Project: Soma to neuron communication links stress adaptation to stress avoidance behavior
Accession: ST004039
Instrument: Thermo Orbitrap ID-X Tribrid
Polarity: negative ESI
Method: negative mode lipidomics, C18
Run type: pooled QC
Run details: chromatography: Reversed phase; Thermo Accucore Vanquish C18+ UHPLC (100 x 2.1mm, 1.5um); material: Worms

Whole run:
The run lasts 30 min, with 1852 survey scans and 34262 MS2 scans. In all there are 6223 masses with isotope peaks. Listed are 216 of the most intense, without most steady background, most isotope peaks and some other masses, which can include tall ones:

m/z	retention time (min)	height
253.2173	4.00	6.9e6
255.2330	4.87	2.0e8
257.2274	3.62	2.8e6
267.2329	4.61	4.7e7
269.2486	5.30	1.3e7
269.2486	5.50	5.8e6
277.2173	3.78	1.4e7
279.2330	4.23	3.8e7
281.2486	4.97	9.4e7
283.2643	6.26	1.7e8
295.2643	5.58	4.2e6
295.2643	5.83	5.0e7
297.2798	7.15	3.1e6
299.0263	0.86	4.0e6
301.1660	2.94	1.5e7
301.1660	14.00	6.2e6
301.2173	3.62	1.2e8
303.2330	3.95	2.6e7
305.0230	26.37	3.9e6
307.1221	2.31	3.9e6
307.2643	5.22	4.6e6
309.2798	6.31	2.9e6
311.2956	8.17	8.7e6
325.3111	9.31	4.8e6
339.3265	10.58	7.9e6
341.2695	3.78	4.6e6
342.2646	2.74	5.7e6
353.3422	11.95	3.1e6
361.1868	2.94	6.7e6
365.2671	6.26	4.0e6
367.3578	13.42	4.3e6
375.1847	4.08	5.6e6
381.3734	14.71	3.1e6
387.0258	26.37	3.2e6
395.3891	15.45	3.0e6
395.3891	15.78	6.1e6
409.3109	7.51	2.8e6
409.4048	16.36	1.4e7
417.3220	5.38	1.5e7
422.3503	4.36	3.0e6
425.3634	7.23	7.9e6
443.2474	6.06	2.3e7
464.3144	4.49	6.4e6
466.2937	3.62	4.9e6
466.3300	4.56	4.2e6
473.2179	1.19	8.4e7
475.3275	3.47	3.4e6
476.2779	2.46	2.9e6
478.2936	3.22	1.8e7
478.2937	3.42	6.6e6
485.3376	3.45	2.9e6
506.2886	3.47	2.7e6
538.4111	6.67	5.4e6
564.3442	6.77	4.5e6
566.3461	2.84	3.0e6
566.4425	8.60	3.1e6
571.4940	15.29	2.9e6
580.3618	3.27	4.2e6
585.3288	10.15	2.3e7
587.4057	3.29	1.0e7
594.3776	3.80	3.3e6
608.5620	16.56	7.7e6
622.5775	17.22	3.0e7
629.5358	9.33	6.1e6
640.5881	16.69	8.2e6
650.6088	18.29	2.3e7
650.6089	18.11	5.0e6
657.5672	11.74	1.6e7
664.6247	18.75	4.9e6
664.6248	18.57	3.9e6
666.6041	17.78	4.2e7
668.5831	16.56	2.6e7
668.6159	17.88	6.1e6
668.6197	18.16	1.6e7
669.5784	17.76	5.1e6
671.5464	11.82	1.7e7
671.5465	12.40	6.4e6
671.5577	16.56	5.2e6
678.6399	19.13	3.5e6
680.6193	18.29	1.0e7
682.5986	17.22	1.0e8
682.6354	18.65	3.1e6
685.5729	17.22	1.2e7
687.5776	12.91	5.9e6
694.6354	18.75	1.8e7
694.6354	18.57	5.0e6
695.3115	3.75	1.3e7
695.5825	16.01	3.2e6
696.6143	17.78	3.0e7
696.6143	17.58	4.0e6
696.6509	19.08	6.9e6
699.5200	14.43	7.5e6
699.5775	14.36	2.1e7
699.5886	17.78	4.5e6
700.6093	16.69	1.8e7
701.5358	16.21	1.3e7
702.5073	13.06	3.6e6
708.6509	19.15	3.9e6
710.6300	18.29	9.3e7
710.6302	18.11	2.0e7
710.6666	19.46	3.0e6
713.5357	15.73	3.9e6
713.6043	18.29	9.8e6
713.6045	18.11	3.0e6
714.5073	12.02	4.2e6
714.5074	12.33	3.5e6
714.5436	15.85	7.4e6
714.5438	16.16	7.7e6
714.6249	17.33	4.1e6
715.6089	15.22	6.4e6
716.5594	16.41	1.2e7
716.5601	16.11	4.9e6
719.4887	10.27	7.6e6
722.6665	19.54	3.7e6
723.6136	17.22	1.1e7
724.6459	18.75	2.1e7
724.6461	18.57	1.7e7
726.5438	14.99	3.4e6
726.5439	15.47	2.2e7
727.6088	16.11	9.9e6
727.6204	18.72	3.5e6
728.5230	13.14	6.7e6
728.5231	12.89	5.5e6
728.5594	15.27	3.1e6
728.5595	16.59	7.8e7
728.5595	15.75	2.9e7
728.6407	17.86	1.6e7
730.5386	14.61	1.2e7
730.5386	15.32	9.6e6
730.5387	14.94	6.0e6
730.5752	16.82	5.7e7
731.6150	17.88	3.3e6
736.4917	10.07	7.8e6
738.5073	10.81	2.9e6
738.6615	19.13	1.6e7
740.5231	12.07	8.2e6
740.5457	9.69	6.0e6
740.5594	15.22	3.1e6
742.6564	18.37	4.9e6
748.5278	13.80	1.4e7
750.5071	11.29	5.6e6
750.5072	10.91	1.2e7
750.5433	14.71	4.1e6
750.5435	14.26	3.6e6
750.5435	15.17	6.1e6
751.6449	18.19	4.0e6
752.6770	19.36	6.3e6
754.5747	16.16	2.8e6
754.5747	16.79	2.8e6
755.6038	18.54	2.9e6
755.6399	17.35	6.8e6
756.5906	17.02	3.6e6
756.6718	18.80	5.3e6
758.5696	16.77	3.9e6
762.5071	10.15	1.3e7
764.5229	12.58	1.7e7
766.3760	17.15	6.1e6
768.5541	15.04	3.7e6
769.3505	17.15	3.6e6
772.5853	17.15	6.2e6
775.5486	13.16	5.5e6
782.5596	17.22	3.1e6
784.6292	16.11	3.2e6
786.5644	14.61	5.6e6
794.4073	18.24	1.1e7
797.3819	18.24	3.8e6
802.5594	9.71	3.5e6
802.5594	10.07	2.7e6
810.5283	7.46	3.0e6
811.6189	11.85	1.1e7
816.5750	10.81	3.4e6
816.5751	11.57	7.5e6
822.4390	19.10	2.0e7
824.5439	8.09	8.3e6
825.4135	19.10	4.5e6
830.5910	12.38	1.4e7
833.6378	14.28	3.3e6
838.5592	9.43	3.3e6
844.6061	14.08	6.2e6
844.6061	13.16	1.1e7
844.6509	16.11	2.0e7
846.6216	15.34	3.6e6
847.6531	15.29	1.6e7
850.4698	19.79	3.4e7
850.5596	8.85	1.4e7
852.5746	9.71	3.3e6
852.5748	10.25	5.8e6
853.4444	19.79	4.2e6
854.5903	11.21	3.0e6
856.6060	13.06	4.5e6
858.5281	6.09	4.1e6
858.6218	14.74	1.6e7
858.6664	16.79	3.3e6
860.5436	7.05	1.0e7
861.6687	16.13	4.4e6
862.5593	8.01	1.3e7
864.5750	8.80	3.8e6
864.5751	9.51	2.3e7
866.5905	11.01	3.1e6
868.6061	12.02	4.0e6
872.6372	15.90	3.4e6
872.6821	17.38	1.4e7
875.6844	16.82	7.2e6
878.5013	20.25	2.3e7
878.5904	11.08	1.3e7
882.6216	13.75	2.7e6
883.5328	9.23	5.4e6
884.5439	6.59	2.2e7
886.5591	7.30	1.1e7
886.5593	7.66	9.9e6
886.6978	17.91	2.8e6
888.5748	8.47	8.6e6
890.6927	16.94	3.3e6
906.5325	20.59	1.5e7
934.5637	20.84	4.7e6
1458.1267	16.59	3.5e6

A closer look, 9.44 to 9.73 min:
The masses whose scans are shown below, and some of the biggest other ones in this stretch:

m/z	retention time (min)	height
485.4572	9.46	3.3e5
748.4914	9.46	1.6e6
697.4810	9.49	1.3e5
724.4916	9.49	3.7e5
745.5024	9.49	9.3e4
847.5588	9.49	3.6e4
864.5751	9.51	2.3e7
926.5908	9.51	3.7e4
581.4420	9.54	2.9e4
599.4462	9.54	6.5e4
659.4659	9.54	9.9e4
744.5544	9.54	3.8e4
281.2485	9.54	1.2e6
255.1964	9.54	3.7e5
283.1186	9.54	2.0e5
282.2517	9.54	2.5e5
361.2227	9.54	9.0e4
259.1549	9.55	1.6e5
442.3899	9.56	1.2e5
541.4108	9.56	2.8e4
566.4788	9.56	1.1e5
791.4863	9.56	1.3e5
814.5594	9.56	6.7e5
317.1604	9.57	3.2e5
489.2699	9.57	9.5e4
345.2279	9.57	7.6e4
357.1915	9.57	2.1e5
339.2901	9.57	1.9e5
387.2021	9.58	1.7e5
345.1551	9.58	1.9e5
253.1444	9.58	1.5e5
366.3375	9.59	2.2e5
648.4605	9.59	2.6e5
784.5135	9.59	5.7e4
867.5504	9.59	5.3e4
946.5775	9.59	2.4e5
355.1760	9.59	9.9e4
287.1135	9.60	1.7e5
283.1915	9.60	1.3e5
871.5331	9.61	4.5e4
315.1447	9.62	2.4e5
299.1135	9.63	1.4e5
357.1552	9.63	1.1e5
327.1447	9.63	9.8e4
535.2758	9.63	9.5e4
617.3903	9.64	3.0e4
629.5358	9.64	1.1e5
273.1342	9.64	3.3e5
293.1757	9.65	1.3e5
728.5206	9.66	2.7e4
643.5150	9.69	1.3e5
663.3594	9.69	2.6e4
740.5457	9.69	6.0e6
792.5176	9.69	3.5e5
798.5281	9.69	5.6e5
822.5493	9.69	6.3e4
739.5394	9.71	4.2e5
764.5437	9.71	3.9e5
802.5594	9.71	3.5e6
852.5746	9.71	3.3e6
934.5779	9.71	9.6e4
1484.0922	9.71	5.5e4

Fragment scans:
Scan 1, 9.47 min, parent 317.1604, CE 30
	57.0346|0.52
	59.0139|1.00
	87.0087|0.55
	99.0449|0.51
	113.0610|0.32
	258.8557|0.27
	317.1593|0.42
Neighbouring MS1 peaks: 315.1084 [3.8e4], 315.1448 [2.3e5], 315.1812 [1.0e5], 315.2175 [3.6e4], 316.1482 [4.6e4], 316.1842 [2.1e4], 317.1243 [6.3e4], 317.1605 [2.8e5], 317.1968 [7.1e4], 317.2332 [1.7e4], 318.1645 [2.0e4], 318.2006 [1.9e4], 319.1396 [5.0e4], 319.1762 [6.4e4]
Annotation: Assigned product ions: 99.0449 C5H7O2-, 87.0087 C3H3O3-, 59.0139 C2H3O2-, 57.0346 C3H5O-. The ion is C15H25O7-. (p = 0.92)

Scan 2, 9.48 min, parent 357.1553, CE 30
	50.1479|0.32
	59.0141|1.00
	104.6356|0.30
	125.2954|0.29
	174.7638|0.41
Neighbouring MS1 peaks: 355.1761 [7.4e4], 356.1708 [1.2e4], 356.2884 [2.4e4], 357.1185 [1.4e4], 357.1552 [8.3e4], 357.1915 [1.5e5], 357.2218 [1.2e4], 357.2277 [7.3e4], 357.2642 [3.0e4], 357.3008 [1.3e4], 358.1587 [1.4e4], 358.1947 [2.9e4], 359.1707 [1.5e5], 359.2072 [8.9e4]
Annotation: The ion is C17H25O8-. This scan alone may not settle the call. The spectrum may be mixed.

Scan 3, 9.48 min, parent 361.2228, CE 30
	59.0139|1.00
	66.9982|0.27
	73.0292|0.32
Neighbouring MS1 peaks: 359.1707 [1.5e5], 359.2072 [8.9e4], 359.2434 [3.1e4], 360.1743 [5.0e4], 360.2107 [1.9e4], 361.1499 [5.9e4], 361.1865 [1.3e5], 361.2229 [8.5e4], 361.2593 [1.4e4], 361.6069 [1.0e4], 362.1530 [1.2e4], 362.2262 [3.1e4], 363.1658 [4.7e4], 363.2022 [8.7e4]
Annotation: Assigned product ions: 73.0292 C3H5O2-, 59.0139 C2H3O2-. Ion formula probably C18H33O7-. (p = 0.88) The spectrum may be mixed.

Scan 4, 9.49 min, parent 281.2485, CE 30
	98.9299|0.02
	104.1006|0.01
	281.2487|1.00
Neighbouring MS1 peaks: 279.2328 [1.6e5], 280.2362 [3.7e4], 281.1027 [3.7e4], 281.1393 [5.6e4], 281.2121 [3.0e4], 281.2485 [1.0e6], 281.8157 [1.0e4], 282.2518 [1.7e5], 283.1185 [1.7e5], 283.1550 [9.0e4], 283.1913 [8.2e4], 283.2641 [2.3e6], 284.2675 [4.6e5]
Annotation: Ion formula probably C18H33O2-. This scan alone may not settle the call.

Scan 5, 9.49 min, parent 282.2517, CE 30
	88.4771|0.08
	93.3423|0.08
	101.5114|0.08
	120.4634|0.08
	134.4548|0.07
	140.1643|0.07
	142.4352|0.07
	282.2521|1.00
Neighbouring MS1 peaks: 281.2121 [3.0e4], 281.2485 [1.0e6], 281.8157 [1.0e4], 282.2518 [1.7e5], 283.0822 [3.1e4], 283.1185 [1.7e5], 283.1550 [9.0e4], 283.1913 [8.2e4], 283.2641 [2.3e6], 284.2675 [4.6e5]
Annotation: Ion formula probably C18H33O2-. The selected precursor is its M+1 isotope peak.

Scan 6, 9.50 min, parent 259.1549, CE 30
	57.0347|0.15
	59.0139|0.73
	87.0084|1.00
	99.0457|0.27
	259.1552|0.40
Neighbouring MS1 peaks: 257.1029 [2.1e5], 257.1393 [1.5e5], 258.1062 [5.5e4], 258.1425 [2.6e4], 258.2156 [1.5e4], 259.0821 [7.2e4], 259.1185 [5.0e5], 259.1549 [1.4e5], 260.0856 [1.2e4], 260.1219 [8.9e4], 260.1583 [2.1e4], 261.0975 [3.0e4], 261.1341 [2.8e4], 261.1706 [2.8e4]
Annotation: The ion is C13H23O5-. (p = 1.00)

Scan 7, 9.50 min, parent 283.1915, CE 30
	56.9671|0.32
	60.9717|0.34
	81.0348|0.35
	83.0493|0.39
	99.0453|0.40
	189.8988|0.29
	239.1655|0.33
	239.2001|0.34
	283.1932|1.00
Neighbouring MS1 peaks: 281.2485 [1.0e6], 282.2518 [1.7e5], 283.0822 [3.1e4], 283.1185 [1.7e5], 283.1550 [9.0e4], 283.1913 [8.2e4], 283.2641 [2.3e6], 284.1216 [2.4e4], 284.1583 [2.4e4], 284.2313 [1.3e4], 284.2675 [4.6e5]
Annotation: The ion is C16H27O4-. This scan alone may not settle the call. (p = 0.96) The spectrum may be mixed.

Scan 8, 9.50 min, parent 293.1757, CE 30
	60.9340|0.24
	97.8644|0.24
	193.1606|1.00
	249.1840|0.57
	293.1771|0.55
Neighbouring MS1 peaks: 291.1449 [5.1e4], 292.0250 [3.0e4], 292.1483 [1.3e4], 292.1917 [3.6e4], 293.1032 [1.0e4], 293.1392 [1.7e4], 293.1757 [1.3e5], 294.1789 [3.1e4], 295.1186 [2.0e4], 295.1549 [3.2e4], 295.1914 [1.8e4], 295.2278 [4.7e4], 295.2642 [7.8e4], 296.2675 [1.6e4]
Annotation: C17H25O4-; most likely C17H26O4 as [M-H]-. No structure assigned.

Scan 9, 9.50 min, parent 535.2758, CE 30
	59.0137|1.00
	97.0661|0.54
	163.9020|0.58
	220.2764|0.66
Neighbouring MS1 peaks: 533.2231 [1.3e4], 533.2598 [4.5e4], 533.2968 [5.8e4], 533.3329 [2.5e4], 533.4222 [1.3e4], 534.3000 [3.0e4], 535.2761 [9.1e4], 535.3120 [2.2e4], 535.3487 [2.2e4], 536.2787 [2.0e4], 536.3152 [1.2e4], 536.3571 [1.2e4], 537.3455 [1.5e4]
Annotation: Ion formula probably C25H43O12-. This ion alone may not settle the call. (p = 0.70)

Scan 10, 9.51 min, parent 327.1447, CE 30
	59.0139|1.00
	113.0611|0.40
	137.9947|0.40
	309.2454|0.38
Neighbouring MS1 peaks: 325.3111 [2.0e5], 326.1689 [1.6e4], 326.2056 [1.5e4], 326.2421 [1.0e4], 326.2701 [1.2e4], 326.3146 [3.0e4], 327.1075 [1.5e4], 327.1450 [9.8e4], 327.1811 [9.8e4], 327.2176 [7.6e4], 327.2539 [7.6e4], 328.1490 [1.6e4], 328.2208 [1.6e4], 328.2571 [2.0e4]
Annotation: Assigned product ions: 113.0611 C6H9O2-, 59.0139 C2H3O2-. Ion formula probably C16H23O7-. (p = 0.78) The spectrum may be mixed.

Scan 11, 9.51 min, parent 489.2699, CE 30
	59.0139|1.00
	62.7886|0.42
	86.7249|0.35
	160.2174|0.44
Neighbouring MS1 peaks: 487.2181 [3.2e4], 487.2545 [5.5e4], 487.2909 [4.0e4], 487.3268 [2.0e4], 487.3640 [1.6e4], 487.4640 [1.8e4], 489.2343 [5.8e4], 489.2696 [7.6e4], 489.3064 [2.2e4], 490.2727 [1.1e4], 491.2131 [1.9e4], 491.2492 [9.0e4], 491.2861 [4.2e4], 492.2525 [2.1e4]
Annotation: Ion formula probably C24H41O10-. This scan alone may not settle the call. Some main peaks are unassigned, so the spectrum may be mixed. The spectrum may be mixed.

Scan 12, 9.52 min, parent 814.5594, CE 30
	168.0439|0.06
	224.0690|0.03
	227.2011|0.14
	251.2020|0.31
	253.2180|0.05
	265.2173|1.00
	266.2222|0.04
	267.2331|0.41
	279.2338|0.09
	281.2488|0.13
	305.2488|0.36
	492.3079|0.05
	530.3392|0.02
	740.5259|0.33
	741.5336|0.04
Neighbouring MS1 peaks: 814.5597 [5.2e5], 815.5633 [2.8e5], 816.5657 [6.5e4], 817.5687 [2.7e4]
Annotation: Level 3: PC 34:3 | C42H78NO8P | [M+CH3COO]-.

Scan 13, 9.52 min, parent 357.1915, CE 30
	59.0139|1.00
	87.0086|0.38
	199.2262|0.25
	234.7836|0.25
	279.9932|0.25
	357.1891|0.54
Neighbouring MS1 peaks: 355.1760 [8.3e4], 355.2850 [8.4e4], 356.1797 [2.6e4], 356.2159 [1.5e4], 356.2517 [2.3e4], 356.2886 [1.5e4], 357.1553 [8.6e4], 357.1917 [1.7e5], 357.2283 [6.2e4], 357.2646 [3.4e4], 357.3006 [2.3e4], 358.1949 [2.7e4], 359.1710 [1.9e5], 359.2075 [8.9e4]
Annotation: Tentative formulas, best first: C18H29O7- 0.55. The spectrum may be mixed.

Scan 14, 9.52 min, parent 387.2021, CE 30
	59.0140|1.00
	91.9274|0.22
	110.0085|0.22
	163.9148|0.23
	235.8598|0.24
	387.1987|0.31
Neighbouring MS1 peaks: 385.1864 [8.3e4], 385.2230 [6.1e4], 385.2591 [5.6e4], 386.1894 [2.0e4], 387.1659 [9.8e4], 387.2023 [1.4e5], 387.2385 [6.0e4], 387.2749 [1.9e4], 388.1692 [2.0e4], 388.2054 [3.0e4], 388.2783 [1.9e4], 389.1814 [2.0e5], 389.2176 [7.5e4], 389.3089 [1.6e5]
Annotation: Ion formula probably C19H31O8-. (p = 0.86) The spectrum may be mixed.

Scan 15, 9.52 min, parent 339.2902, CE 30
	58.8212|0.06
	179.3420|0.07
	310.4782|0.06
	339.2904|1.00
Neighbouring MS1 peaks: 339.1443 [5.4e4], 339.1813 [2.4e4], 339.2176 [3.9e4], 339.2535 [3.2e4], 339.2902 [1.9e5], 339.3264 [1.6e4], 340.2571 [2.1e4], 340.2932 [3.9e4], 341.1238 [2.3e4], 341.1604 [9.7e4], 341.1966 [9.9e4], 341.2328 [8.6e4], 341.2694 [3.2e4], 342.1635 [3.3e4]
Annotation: Ion formula probably C21H39O3-. This scan alone may not settle the call.

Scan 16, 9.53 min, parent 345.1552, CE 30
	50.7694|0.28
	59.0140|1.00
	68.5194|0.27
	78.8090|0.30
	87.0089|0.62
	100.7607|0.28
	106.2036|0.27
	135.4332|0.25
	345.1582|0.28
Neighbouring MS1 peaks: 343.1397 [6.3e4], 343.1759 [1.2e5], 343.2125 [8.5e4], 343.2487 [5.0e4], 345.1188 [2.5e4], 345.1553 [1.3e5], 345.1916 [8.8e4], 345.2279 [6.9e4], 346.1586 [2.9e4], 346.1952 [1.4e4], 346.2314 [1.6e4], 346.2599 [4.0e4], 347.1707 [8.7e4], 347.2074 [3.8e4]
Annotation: The ion is C16H25O8-. This scan alone may not settle the call. The spectrum may be mixed.

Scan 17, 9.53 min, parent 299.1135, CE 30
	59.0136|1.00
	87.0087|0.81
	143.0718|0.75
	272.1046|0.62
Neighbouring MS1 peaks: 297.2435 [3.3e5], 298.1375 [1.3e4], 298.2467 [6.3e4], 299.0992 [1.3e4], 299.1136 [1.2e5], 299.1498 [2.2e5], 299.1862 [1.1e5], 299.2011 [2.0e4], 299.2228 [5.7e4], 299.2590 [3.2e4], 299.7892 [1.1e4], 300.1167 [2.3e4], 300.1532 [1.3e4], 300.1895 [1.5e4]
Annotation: Ion formula probably C14H19O7-. (p = 0.64) The spectrum may be mixed.

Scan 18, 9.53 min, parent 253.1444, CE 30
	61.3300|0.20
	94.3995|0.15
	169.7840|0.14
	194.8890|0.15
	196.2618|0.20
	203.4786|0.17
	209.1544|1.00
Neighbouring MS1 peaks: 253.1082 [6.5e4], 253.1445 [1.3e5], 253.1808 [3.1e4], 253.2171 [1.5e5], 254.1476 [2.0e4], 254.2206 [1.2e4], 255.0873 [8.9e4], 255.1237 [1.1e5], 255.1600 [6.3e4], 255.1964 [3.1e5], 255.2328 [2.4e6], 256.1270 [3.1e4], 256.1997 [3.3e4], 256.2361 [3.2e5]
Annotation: Losses from the precursor: CO2 to 209.1544. The ion is C14H21O4-. This scan alone may not settle the call. The spectrum may be mixed.

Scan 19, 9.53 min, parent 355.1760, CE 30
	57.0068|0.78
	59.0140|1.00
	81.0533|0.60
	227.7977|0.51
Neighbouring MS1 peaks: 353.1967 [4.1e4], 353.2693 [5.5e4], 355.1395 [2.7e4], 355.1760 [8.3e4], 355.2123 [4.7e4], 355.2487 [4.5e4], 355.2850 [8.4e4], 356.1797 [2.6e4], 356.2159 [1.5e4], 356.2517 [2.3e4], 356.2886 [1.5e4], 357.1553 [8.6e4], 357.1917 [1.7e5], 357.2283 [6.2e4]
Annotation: Ion formula probably C18H27O7-. This scan alone may not settle the call. The spectrum may be mixed.

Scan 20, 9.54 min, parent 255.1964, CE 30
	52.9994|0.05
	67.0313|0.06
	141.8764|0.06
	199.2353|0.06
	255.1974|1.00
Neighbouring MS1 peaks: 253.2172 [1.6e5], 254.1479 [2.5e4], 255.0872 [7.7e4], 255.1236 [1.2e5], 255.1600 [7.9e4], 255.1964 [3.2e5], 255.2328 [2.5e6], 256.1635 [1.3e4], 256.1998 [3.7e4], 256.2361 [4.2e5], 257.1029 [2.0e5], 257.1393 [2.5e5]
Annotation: The ion is C15H27O3-. This scan alone may not settle the call. The spectrum may be mixed.

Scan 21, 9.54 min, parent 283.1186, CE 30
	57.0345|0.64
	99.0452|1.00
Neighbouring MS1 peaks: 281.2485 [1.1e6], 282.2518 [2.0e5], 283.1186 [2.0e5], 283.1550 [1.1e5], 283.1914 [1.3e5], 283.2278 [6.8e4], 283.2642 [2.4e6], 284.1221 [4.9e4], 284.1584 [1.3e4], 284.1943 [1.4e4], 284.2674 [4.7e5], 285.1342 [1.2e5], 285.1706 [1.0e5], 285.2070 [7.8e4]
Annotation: Ion formula probably C14H19O6-. (p = 0.59) The spectrum may be mixed.

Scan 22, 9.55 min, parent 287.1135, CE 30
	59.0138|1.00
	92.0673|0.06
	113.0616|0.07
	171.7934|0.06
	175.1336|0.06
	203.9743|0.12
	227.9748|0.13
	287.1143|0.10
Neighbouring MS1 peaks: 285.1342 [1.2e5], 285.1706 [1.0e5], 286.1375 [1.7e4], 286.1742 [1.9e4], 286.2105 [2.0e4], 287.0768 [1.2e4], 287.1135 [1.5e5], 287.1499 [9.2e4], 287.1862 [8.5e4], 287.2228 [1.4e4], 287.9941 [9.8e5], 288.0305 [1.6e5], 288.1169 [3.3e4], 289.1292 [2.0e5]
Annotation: Ion formula probably C13H19O7-. (p = 0.56) The spectrum may be mixed.

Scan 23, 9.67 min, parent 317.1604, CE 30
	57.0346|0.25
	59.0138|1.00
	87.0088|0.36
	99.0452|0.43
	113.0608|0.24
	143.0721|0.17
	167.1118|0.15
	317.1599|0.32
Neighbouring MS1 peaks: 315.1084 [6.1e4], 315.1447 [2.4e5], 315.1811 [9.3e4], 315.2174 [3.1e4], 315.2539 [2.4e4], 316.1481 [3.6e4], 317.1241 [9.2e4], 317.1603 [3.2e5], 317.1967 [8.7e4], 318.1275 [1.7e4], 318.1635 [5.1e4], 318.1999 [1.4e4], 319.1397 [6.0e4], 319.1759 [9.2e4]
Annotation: The ion is C15H25O7-. (p = 0.92)

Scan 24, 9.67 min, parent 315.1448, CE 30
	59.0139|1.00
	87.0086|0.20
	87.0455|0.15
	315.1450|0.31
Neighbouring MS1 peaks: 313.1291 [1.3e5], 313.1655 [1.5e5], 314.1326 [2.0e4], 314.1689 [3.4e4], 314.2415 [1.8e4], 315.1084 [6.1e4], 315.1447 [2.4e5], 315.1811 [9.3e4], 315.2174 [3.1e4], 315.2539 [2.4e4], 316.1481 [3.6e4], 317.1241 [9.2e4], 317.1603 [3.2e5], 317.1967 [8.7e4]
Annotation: The ion is C15H23O7-. (p = 0.95)

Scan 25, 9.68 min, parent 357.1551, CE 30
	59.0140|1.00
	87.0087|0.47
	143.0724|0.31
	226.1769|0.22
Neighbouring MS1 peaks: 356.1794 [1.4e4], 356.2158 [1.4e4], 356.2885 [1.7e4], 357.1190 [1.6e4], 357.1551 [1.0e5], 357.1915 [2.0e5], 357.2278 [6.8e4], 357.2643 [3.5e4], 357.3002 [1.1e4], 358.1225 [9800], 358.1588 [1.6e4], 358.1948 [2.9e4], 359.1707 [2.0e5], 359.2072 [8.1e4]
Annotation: The ion is C17H25O8-. (p = 0.96)

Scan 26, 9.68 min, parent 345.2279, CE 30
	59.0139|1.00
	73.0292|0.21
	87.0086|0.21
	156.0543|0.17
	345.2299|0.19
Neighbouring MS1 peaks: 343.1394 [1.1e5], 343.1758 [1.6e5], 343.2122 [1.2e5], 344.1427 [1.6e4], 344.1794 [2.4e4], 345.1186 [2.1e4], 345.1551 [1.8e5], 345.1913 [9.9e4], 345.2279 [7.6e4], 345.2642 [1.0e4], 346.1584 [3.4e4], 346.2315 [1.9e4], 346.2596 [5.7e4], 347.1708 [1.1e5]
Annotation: The ion is C18H33O6-. (p = 0.97)

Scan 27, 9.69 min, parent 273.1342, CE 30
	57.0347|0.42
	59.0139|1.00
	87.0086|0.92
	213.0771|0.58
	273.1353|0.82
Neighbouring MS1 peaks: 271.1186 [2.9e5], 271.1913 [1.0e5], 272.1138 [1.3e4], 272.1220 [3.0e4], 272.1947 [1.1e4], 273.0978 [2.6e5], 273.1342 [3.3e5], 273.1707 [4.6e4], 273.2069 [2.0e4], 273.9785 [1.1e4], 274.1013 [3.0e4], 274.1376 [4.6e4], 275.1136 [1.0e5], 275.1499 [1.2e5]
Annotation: The ion is C13H21O6-. (p = 1.00)

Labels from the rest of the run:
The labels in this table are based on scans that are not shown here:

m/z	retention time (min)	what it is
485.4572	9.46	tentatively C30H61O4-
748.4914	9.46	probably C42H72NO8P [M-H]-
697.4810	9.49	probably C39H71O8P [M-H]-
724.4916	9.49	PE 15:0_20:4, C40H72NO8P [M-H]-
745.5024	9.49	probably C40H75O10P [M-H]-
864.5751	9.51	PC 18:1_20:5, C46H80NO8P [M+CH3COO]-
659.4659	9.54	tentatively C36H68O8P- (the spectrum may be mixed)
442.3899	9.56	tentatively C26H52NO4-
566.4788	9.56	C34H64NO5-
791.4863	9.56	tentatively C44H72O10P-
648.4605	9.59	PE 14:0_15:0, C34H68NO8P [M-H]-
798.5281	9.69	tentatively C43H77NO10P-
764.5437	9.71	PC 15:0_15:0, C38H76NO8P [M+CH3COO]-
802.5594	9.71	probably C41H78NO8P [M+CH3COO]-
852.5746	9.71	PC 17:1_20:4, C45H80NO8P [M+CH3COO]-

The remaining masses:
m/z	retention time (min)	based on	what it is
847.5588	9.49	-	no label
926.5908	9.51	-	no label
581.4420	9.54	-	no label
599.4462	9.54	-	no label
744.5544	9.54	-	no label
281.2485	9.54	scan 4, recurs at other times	tentatively C18H33O2- (perhaps background, or a peak's tail)
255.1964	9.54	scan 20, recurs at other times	probably C15H27O3- (the spectrum may be mixed) (perhaps background, or a peak's tail)
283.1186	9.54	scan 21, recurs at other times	tentatively C14H19O6- (the spectrum may be mixed) (perhaps background, or a peak's tail)
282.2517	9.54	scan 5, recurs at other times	perhaps an isotope peak of C18H33O2- (perhaps background, or a peak's tail)
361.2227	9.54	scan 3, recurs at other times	tentatively C18H33O7- (the spectrum may be mixed) (perhaps background, or a peak's tail)
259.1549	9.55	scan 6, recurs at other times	C13H23O5- (perhaps background, or a peak's tail)
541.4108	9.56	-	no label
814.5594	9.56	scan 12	PC 34:3, C42H78NO8P [M+CH3COO]-
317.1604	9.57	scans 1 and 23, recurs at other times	C15H25O7- (perhaps background, or a peak's tail)
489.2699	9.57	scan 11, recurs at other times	tentatively C24H41O10- (the spectrum may be mixed) (perhaps background, or a peak's tail)
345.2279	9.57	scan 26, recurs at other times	C18H33O6- (perhaps background, or a peak's tail)
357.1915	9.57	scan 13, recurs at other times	no label (perhaps background, or a peak's tail)
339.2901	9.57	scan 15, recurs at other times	tentatively C21H39O3- (perhaps background, or a peak's tail)
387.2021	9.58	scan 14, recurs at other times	tentatively C19H31O8- (the spectrum may be mixed) (perhaps background, or a peak's tail)
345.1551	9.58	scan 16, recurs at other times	probably C16H25O8- (the spectrum may be mixed) (perhaps background, or a peak's tail)
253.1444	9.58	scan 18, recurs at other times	probably C14H21O4- (the spectrum may be mixed) (perhaps background, or a peak's tail)
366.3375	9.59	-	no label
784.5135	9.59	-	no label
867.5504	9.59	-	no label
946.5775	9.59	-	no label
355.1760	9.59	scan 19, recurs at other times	tentatively C18H27O7- (the spectrum may be mixed) (perhaps background, or a peak's tail)
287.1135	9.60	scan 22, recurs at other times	tentatively C13H19O7- (the spectrum may be mixed) (perhaps background, or a peak's tail)
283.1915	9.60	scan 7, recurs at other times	probably C16H27O4- (the spectrum may be mixed) (perhaps background, or a peak's tail)
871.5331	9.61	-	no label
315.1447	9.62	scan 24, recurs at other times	C15H23O7- (perhaps background, or a peak's tail)
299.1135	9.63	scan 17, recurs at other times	tentatively C14H19O7- (the spectrum may be mixed) (perhaps background, or a peak's tail)
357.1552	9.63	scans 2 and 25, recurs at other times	probably C17H25O8- (the spectrum may be mixed) (perhaps background, or a peak's tail)
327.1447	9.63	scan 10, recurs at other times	tentatively C16H23O7- (the spectrum may be mixed) (perhaps background, or a peak's tail)
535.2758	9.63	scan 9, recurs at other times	tentatively C25H43O12- (perhaps background, or a peak's tail)
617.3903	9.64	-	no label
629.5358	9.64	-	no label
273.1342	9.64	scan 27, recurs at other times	C13H21O6- (perhaps background, or a peak's tail)
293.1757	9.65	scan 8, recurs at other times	probably C17H26O4 [M-H]- (perhaps background, or a peak's tail)
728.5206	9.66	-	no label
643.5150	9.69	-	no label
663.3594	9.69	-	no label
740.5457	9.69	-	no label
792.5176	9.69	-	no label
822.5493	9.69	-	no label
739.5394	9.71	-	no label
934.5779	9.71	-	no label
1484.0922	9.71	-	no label